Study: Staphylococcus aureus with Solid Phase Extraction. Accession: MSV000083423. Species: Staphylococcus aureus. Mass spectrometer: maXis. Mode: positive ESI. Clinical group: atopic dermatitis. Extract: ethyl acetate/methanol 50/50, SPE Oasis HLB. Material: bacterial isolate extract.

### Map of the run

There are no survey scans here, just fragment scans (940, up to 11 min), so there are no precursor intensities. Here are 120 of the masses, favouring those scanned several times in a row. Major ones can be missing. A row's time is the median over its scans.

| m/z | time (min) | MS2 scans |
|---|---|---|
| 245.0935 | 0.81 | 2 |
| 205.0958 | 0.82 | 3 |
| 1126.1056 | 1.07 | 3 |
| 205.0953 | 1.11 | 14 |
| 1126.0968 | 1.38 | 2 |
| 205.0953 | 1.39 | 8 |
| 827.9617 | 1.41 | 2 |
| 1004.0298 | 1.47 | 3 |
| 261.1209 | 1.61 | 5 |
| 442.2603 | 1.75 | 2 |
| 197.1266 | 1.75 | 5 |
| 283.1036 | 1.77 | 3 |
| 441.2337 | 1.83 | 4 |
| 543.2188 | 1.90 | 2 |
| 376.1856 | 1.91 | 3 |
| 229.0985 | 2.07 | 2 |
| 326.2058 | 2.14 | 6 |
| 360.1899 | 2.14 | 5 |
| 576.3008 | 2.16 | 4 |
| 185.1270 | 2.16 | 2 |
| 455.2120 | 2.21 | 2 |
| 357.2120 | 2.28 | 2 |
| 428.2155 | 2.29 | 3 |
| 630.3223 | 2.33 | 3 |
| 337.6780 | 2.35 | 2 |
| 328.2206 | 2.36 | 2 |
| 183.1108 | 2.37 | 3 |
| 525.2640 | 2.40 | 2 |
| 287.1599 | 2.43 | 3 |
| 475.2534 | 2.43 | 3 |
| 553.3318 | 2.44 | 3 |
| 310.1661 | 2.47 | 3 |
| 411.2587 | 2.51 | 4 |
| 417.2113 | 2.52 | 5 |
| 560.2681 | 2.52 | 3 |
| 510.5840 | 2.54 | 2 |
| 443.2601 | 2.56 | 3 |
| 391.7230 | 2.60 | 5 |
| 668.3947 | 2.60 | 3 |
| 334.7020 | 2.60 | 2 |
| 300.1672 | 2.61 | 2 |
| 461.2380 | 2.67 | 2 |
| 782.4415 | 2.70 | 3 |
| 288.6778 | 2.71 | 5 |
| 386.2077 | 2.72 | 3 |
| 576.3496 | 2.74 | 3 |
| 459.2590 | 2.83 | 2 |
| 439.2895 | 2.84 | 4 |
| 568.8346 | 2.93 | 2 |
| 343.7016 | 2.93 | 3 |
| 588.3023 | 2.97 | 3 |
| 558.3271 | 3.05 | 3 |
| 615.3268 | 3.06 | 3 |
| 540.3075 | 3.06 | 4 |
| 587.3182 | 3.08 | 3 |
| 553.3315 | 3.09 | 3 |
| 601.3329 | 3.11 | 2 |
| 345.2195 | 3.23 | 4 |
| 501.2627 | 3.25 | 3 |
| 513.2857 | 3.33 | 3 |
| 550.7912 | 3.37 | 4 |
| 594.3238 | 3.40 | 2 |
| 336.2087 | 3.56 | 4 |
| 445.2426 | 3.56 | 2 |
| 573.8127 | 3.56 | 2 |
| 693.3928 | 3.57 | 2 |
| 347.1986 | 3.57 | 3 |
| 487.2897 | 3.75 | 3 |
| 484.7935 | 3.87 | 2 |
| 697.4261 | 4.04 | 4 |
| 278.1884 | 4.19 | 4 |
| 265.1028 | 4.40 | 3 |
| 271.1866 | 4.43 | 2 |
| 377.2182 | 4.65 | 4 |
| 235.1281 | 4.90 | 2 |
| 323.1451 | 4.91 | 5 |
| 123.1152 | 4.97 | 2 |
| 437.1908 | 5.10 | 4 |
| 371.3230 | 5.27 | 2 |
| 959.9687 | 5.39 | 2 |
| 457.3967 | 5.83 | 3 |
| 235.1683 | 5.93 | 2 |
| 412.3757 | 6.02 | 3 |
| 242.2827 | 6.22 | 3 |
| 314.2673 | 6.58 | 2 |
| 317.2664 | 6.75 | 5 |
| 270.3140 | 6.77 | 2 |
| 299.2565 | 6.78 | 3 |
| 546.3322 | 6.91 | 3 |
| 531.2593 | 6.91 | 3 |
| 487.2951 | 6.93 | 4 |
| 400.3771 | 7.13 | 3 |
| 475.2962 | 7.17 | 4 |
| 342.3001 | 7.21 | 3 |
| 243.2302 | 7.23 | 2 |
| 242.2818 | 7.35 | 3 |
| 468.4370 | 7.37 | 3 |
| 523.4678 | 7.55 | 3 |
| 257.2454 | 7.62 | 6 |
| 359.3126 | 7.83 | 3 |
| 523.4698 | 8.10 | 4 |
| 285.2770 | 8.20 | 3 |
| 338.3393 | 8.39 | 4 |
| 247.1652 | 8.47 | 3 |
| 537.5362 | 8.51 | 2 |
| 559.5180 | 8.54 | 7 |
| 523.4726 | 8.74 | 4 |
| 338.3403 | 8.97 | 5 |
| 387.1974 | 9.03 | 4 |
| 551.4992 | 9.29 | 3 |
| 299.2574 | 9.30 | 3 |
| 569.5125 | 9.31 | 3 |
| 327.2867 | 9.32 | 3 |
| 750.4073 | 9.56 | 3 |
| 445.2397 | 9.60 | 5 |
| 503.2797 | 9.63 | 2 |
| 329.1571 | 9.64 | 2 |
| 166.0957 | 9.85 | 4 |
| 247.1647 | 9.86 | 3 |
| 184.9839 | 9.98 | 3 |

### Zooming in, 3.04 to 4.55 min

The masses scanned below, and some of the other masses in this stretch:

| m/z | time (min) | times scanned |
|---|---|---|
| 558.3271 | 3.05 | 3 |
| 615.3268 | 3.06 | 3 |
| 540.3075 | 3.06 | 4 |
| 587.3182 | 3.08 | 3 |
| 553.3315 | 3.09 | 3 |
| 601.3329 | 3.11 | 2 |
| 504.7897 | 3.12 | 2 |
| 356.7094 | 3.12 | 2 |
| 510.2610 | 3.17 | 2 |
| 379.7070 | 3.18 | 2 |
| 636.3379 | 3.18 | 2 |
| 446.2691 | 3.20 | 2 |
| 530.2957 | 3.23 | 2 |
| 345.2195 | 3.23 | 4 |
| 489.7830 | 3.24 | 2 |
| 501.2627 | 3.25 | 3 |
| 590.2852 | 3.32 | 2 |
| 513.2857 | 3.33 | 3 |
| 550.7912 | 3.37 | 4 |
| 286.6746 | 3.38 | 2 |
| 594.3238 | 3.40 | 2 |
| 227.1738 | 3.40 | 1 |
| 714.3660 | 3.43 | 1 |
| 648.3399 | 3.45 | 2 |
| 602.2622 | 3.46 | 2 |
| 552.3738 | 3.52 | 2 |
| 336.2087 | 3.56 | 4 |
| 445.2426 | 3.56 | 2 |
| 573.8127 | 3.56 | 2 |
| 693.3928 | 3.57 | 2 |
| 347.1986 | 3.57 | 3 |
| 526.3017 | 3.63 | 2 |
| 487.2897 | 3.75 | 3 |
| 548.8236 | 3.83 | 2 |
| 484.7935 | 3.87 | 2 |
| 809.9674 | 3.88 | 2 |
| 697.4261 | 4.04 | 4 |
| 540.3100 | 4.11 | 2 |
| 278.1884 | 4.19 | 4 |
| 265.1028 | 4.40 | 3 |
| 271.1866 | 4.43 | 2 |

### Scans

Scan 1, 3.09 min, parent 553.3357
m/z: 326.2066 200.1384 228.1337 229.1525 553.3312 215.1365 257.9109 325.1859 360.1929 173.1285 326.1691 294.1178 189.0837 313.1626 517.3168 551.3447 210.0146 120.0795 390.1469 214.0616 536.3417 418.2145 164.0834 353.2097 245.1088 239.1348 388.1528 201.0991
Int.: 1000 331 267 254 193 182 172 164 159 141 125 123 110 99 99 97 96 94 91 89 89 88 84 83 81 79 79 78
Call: [M+H]+ of C26H44N6O7; a weak lead is CCC(C)C(NC(=O)C(N)CC(N)=O)C(=O)N1CCCC1C(=O)N1CCCC1C(=O)NC(CC(C)C)C(=O)O or something close to it. This scan alone may not settle the call.
Fragment ions: 120.0795 = C8H10N+; 173.1285 = C8H17N2O2+; 200.1384 = C9H18N3O2+; 210.0146 = C7H4N3O5+; 228.1337 = C10H18N3O3+; 229.1525 = C11H21N2O3+; 239.1348 = C7H19N4O5+; 294.1178 = C12H16N5O4+; 325.1859 = C15H25N4O4+; 517.3168 = C26H41N6O5+ (2 H2O lost); 553.3312 = precursor
Structure candidates for C26H44N6O7 [M+H]+, most likely first: 29% CCC(C)C(NC(=O)C(N)CC(N)=O)C(=O)N1CCCC1C(=O)N1CCCC1C(=O)NC(CC(C)C)C(=O)O; 4% CCC(C)C(NC(=O)C1CCCN1C(=O)C1CCCN1C(=O)C(NC(=O)C(N)CC(N)=O)C(C)CC)C(=O)O (in silico); 67% other

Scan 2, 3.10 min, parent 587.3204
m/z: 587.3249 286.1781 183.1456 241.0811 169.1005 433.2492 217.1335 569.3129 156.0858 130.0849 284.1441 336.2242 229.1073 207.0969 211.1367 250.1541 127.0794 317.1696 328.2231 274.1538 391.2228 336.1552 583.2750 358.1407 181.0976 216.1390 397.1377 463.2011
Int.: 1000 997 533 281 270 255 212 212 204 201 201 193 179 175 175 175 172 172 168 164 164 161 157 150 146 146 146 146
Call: Neutral losses: H2O to 569.3129.

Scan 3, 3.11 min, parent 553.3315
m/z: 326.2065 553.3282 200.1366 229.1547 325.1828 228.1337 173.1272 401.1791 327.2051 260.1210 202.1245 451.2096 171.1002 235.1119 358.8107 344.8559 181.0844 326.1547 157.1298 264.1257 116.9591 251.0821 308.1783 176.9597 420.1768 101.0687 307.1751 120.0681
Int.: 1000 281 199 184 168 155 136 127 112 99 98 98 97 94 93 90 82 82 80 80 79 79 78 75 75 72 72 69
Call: [M+H]+ of C26H44N6O7; a weak lead is CCC(C)C(NC(=O)C(N)CC(N)=O)C(=O)N1CCCC1C(=O)N1CCCC1C(=O)NC(CC(C)C)C(=O)O or something close to it. This scan alone may not settle the call.
Fragment ions: 171.1002 = C9H15O3+; 173.1272 = C8H17N2O2+; 228.1337 = C10H18N3O3+; 229.1547 = C11H21N2O3+; 264.1257 = C15H14N5+; 308.1783 = C12H26N3O6+; 401.1791 = C15H25N6O7+; 553.3282 = precursor
Structure candidates for C26H44N6O7 [M+H]+, most likely first: 29% CCC(C)C(NC(=O)C(N)CC(N)=O)C(=O)N1CCCC1C(=O)N1CCCC1C(=O)NC(CC(C)C)C(=O)O; 4% CCC(C)C(NC(=O)C1CCCN1C(=O)C1CCCN1C(=O)C(NC(=O)C(N)CC(N)=O)C(C)CC)C(=O)O (in silico); 67% other

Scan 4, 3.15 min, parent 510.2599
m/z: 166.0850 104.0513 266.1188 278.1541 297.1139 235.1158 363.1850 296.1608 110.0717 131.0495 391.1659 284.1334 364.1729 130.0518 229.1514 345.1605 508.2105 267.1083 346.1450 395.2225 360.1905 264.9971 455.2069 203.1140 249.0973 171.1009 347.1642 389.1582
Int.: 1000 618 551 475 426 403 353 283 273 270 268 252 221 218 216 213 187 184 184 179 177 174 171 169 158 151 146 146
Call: Best ion formula, uncertain: C26H37N3NaO6+. This ion alone may not settle the call.
Fragment ions: 110.0717 = C5H8N3+; 131.0495 = C9H7O+; 171.1009 = C9H15O3+; 203.1140 = C10H16N2NaO+; 235.1158 = C10H19O6+; 249.0973 = C14H14N2NaO+; 266.1188 = C17H16NO2+; 267.1083 = C14H16N2NaO2+; 278.1541 = C19H20NO+; 297.1139 = C18H17O4+; 391.1659 = C23H23N2O4+; 395.2225 = C25H31O4+

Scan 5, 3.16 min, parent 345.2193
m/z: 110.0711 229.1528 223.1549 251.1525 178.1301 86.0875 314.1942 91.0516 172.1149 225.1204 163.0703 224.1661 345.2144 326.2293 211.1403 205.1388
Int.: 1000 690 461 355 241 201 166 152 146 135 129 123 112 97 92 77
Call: Formula candidates: C17H33N2O3S+, score 0.10.

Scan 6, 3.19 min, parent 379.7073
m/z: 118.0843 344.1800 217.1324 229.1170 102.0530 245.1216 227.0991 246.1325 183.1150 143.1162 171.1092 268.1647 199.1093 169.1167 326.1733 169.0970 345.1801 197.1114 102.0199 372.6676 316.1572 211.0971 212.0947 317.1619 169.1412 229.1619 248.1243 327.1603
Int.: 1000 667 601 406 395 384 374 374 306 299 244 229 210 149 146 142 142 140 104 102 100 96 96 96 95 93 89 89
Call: Low-mass fragments fit 118.0843 C5H12NO2+, 102.0530 C4H8NO2+, 102.0199 C3H4NO3+.

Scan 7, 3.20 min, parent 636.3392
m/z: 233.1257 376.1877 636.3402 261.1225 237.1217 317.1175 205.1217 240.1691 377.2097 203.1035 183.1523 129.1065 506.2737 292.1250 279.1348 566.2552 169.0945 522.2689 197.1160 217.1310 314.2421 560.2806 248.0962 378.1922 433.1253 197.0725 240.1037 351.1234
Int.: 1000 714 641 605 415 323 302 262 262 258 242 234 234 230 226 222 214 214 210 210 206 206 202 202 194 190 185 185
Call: C34H46N5O7+; most likely C34H45N5O7 as [M+H]+. No structure assigned. This scan alone may not settle the call.
Fragment ions: 197.1160 = C11H17O3+; 203.1035 = C8H15N2O4+; 205.1217 = C13H17O2+; 237.1217 = C12H17N2O3+; 240.1037 = C15H14NO2+; 240.1691 = C12H22N3O2+; 248.0962 = C7H14N5O5+; 261.1225 = C14H17N2O3+; 314.2421 = C16H32N3O3+; 317.1175 = C21H17O3+; 351.1234 = C21H19O5+; 433.1253 = C25H21O7+; 560.2806 = C31H38N5O5+ (C3H8O2 lost); 566.2552 = C29H36N5O7+ (C5H10 lost); 636.3402 = precursor

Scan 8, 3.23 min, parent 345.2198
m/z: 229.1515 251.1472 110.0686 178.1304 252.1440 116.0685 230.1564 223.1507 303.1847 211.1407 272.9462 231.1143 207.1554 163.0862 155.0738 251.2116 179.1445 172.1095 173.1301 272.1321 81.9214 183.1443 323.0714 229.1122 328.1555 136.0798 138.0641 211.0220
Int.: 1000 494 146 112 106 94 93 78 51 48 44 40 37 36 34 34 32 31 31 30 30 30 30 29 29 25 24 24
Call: Formula candidates: C17H33N2O3S+, score 0.10. Low-mass fragments fit 116.0685 C5H10NO2+.

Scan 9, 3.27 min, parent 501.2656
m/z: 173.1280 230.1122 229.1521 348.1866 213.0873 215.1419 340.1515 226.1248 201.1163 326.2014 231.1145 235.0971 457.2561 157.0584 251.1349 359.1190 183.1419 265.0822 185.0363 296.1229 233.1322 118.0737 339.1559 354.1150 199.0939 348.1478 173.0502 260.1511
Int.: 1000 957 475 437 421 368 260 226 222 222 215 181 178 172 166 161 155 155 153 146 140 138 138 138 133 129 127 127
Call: Best ion formula, uncertain: C27H33N8O2+. This scan alone may not settle the call.
Fragment ions: 173.1280 = C8H17N2O2+; 199.0939 = C6H11N6O2+; 213.0873 = C10H9N6+; 215.1419 = C15H19O+; 230.1122 = C10H12N7+; 233.1322 = C18H17+; 235.0971 = C14H11N4+; 251.1349 = C9H15N8O+; 260.1511 = C13H18N5O+; 265.0822 = C13H9N6O+; 296.1229 = C14H14N7O+
Structure candidates for C27H32N8O2 [M+H]+, most likely first: 24% CCc1nc(N)nc(N)c1-c1ccc(OCCCOc2ccc(-c3c(N)nc(N)nc3CC)cc2)cc1; 76% other

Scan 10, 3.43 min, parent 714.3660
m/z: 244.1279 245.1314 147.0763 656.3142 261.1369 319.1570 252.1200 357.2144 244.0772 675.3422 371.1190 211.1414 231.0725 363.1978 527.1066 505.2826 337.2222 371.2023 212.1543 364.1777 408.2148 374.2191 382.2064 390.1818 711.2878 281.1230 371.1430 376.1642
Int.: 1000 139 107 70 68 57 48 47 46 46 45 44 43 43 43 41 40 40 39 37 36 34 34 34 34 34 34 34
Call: Unassigned.

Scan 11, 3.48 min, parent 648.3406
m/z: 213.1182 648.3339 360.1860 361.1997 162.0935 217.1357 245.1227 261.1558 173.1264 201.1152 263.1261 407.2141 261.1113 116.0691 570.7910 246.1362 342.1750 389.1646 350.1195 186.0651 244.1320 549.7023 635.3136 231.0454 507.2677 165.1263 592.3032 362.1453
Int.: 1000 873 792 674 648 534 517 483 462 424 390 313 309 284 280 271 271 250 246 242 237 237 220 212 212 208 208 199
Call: C35H46N5O7+; most likely C35H45N5O7 as [M+H]+. No structure assigned. This scan alone may not settle the call.
Fragment ions: 116.0691 = C5H10NO2+; 165.1263 = C11H17O+; 186.0651 = C10H8N3O+; 213.1182 = C5H17N4O5+; 244.1320 = C15H18NO2+; 245.1227 = C9H17N4O4+; 246.1362 = C12H16N5O+; 342.1750 = C14H24N5O5+; 360.1860 = C14H26N5O6+; 592.3032 = C33H42N3O7+ (C2H4N2 lost); 648.3339 = precursor

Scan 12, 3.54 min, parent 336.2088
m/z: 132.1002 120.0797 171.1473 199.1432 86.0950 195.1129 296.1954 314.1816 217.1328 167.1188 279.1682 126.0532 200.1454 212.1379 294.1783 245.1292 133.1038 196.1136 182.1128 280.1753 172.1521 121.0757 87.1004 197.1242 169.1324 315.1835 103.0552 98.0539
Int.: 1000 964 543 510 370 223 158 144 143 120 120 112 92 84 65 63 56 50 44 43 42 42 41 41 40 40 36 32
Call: Low-mass fragments fit 167.1188 C9H15N2O+, 86.0950 C5H12N+.

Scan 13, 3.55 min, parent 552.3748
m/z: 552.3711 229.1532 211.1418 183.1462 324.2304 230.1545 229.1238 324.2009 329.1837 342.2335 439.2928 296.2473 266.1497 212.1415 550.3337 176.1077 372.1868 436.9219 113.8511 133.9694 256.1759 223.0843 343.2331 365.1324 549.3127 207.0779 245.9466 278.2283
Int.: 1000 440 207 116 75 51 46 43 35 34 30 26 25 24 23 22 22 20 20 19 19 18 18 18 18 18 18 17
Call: C28H50N5O6+; most likely C28H49N5O6 as [M+H]+. No structure assigned.
Fragment ions: 176.1077 = C11H14NO+; 212.1415 = C15H18N+; 229.1238 = C15H17O2+; 229.1532 = C11H21N2O3+; 256.1759 = C11H22N5O2+; 266.1497 = C13H20N3O3+; 324.2009 = C15H26N5O3+; 324.2304 = C17H30N3O3+; 329.1837 = C14H25N4O5+; 372.1868 = C15H26N5O6+; 552.3711 = precursor
Structure candidates for C28H49N5O6 [M+H]+, most likely first: 15% CCC(C)C(N)C(=O)N1CCCC1C(=O)NC(C(=O)N1CCCC1C(=O)NC(C(=O)O)C(C)CC)C(C)CC (in silico); 7% CC(C)CC(N)C(=O)N1CCCC1C(=O)NC(CC(C)C)C(=O)N1CCCC1C(=O)NC(CC(C)C)C(=O)O; 78% other

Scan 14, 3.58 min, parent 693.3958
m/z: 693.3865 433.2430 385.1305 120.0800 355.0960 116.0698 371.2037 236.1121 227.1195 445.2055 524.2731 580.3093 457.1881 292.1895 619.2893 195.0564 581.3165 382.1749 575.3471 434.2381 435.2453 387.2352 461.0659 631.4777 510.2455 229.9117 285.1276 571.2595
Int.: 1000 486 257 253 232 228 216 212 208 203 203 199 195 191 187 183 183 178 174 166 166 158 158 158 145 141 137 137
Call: C35H54N6NaO7+; most likely C35H54N6O7 as [M+Na]+. No structure assigned. This ion alone may not settle the call.
Fragment ions: 116.0698 = C5H10NO2+; 120.0800 = C8H10N+; 195.0564 = C12H7N2O+; 385.1305 = C21H21O7+; 457.1881 = C22H30N2NaO7+; 693.3865 = precursor

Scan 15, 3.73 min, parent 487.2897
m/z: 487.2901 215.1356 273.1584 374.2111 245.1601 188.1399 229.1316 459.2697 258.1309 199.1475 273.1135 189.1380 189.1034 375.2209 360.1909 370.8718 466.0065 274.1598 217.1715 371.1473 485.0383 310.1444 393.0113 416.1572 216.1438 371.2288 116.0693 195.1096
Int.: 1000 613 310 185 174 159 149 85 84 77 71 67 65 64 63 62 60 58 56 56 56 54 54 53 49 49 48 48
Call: C26H39N4O5+; most likely C26H38N4O5 as [M+H]+. No structure assigned. This scan alone may not settle the call.
Fragment ions: 116.0693 = C5H10NO2+; 189.1034 = C11H13N2O+; 189.1380 = C12H17N2+; 199.1475 = C15H19+; 217.1715 = C14H21N2+; 229.1316 = C14H17N2O+; 245.1601 = C10H21N4O3+; 258.1309 = C12H20NO5+; 273.1135 = C16H17O4+; 273.1584 = C16H21N2O2+; 310.1444 = C19H20NO3+; 374.2111 = C25H28NO2+; 487.2901 = precursor

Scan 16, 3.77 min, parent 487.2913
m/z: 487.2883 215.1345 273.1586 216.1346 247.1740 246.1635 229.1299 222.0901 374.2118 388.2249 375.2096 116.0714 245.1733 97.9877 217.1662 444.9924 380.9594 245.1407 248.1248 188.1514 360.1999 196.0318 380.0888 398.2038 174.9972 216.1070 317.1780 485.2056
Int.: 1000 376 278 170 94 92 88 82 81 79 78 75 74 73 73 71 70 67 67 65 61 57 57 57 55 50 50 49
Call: C26H39N4O5+; most likely C26H38N4O5 as [M+H]+. No structure assigned. This scan alone may not settle the call.
Fragment ions: 97.9877 = C3NO3+; 116.0714 = C5H10NO2+; 216.1346 = C9H18N3O3+; 217.1662 = C9H21N4O2+; 222.0901 = C15H12NO+; 229.1299 = C9H17N4O3+; 245.1407 = C13H17N4O+; 247.1740 = C10H23N4O3+; 273.1586 = C16H21N2O2+; 317.1780 = C13H25N4O5+; 374.2118 = C25H28NO2+; 375.2096 = C24H27N2O2+; 398.2038 = C22H28N3O4+ (C4H11NO lost); 487.2883 = precursor

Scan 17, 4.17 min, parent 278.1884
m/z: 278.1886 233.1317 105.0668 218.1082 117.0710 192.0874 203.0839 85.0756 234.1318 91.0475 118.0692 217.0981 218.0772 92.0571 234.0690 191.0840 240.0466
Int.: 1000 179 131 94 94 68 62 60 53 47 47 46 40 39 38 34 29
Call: Composition C20H24N+; not identified further.

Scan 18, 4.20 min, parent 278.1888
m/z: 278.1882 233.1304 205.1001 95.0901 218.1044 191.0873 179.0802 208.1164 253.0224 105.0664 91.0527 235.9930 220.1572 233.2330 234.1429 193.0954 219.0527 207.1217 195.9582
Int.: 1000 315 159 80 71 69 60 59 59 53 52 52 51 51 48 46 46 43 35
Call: Composition C20H24N+; not identified further.

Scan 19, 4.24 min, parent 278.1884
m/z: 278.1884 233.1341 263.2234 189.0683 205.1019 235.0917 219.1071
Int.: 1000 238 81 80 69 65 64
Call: Best ion formula, uncertain: C20H24N+.
Fragment ions: 205.1019 = C16H13+ (C4H11N lost); 233.1341 = C18H17+ (C2H7N lost); 278.1884 = precursor

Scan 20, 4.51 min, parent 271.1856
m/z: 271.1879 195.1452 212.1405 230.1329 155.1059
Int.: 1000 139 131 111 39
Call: Composition C13H28NaO4+; not identified further. This ion alone may not settle the call.

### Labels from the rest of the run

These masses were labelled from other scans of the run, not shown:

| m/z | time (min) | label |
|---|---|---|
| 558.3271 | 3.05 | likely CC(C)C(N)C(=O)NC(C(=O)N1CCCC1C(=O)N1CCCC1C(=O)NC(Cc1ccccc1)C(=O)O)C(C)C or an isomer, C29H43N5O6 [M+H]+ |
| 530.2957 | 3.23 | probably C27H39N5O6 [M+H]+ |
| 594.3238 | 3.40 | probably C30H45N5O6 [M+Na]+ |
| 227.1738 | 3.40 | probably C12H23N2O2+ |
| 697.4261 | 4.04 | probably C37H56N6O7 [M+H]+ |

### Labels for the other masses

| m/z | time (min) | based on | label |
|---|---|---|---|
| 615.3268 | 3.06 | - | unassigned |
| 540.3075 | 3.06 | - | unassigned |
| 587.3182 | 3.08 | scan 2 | unassigned |
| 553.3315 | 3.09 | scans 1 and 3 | tentatively CCC(C)C(NC(=O)C(N)CC(N)=O)C(=O)N1CCCC1C(=O)N1CCCC1C(=O)NC(CC(C)C)C(=O)O or an isomer, C26H44N6O7 [M+H]+ |
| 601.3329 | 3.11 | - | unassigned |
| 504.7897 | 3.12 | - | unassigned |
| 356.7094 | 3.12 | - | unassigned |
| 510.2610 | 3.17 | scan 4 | tentatively C26H37N3NaO6+ |
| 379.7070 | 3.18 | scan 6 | unassigned |
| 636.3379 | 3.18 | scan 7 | probably C34H45N5O7 [M+H]+ |
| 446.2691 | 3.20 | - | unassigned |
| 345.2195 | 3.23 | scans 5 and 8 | unassigned |
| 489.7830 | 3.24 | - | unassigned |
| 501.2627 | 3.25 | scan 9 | tentatively C27H33N8O2+ |
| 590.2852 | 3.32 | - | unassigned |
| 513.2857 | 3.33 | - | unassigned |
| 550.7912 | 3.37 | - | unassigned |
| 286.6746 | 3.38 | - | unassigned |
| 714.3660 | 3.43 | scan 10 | unassigned |
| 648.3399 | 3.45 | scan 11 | probably C35H45N5O7 [M+H]+ |
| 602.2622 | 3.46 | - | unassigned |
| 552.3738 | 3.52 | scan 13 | probably C28H49N5O6 [M+H]+ |
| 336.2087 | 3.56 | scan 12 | unassigned |
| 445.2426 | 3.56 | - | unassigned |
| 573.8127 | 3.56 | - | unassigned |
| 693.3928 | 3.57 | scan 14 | probably C35H54N6O7 [M+Na]+ |
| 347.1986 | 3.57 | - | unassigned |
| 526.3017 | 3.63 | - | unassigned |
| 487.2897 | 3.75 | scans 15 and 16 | probably C26H38N4O5 [M+H]+ |
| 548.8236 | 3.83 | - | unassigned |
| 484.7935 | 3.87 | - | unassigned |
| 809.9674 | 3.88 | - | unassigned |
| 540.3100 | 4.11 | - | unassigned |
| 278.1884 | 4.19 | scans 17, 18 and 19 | probably C20H24N+ |
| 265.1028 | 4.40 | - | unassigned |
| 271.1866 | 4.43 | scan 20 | probably C13H28NaO4+ |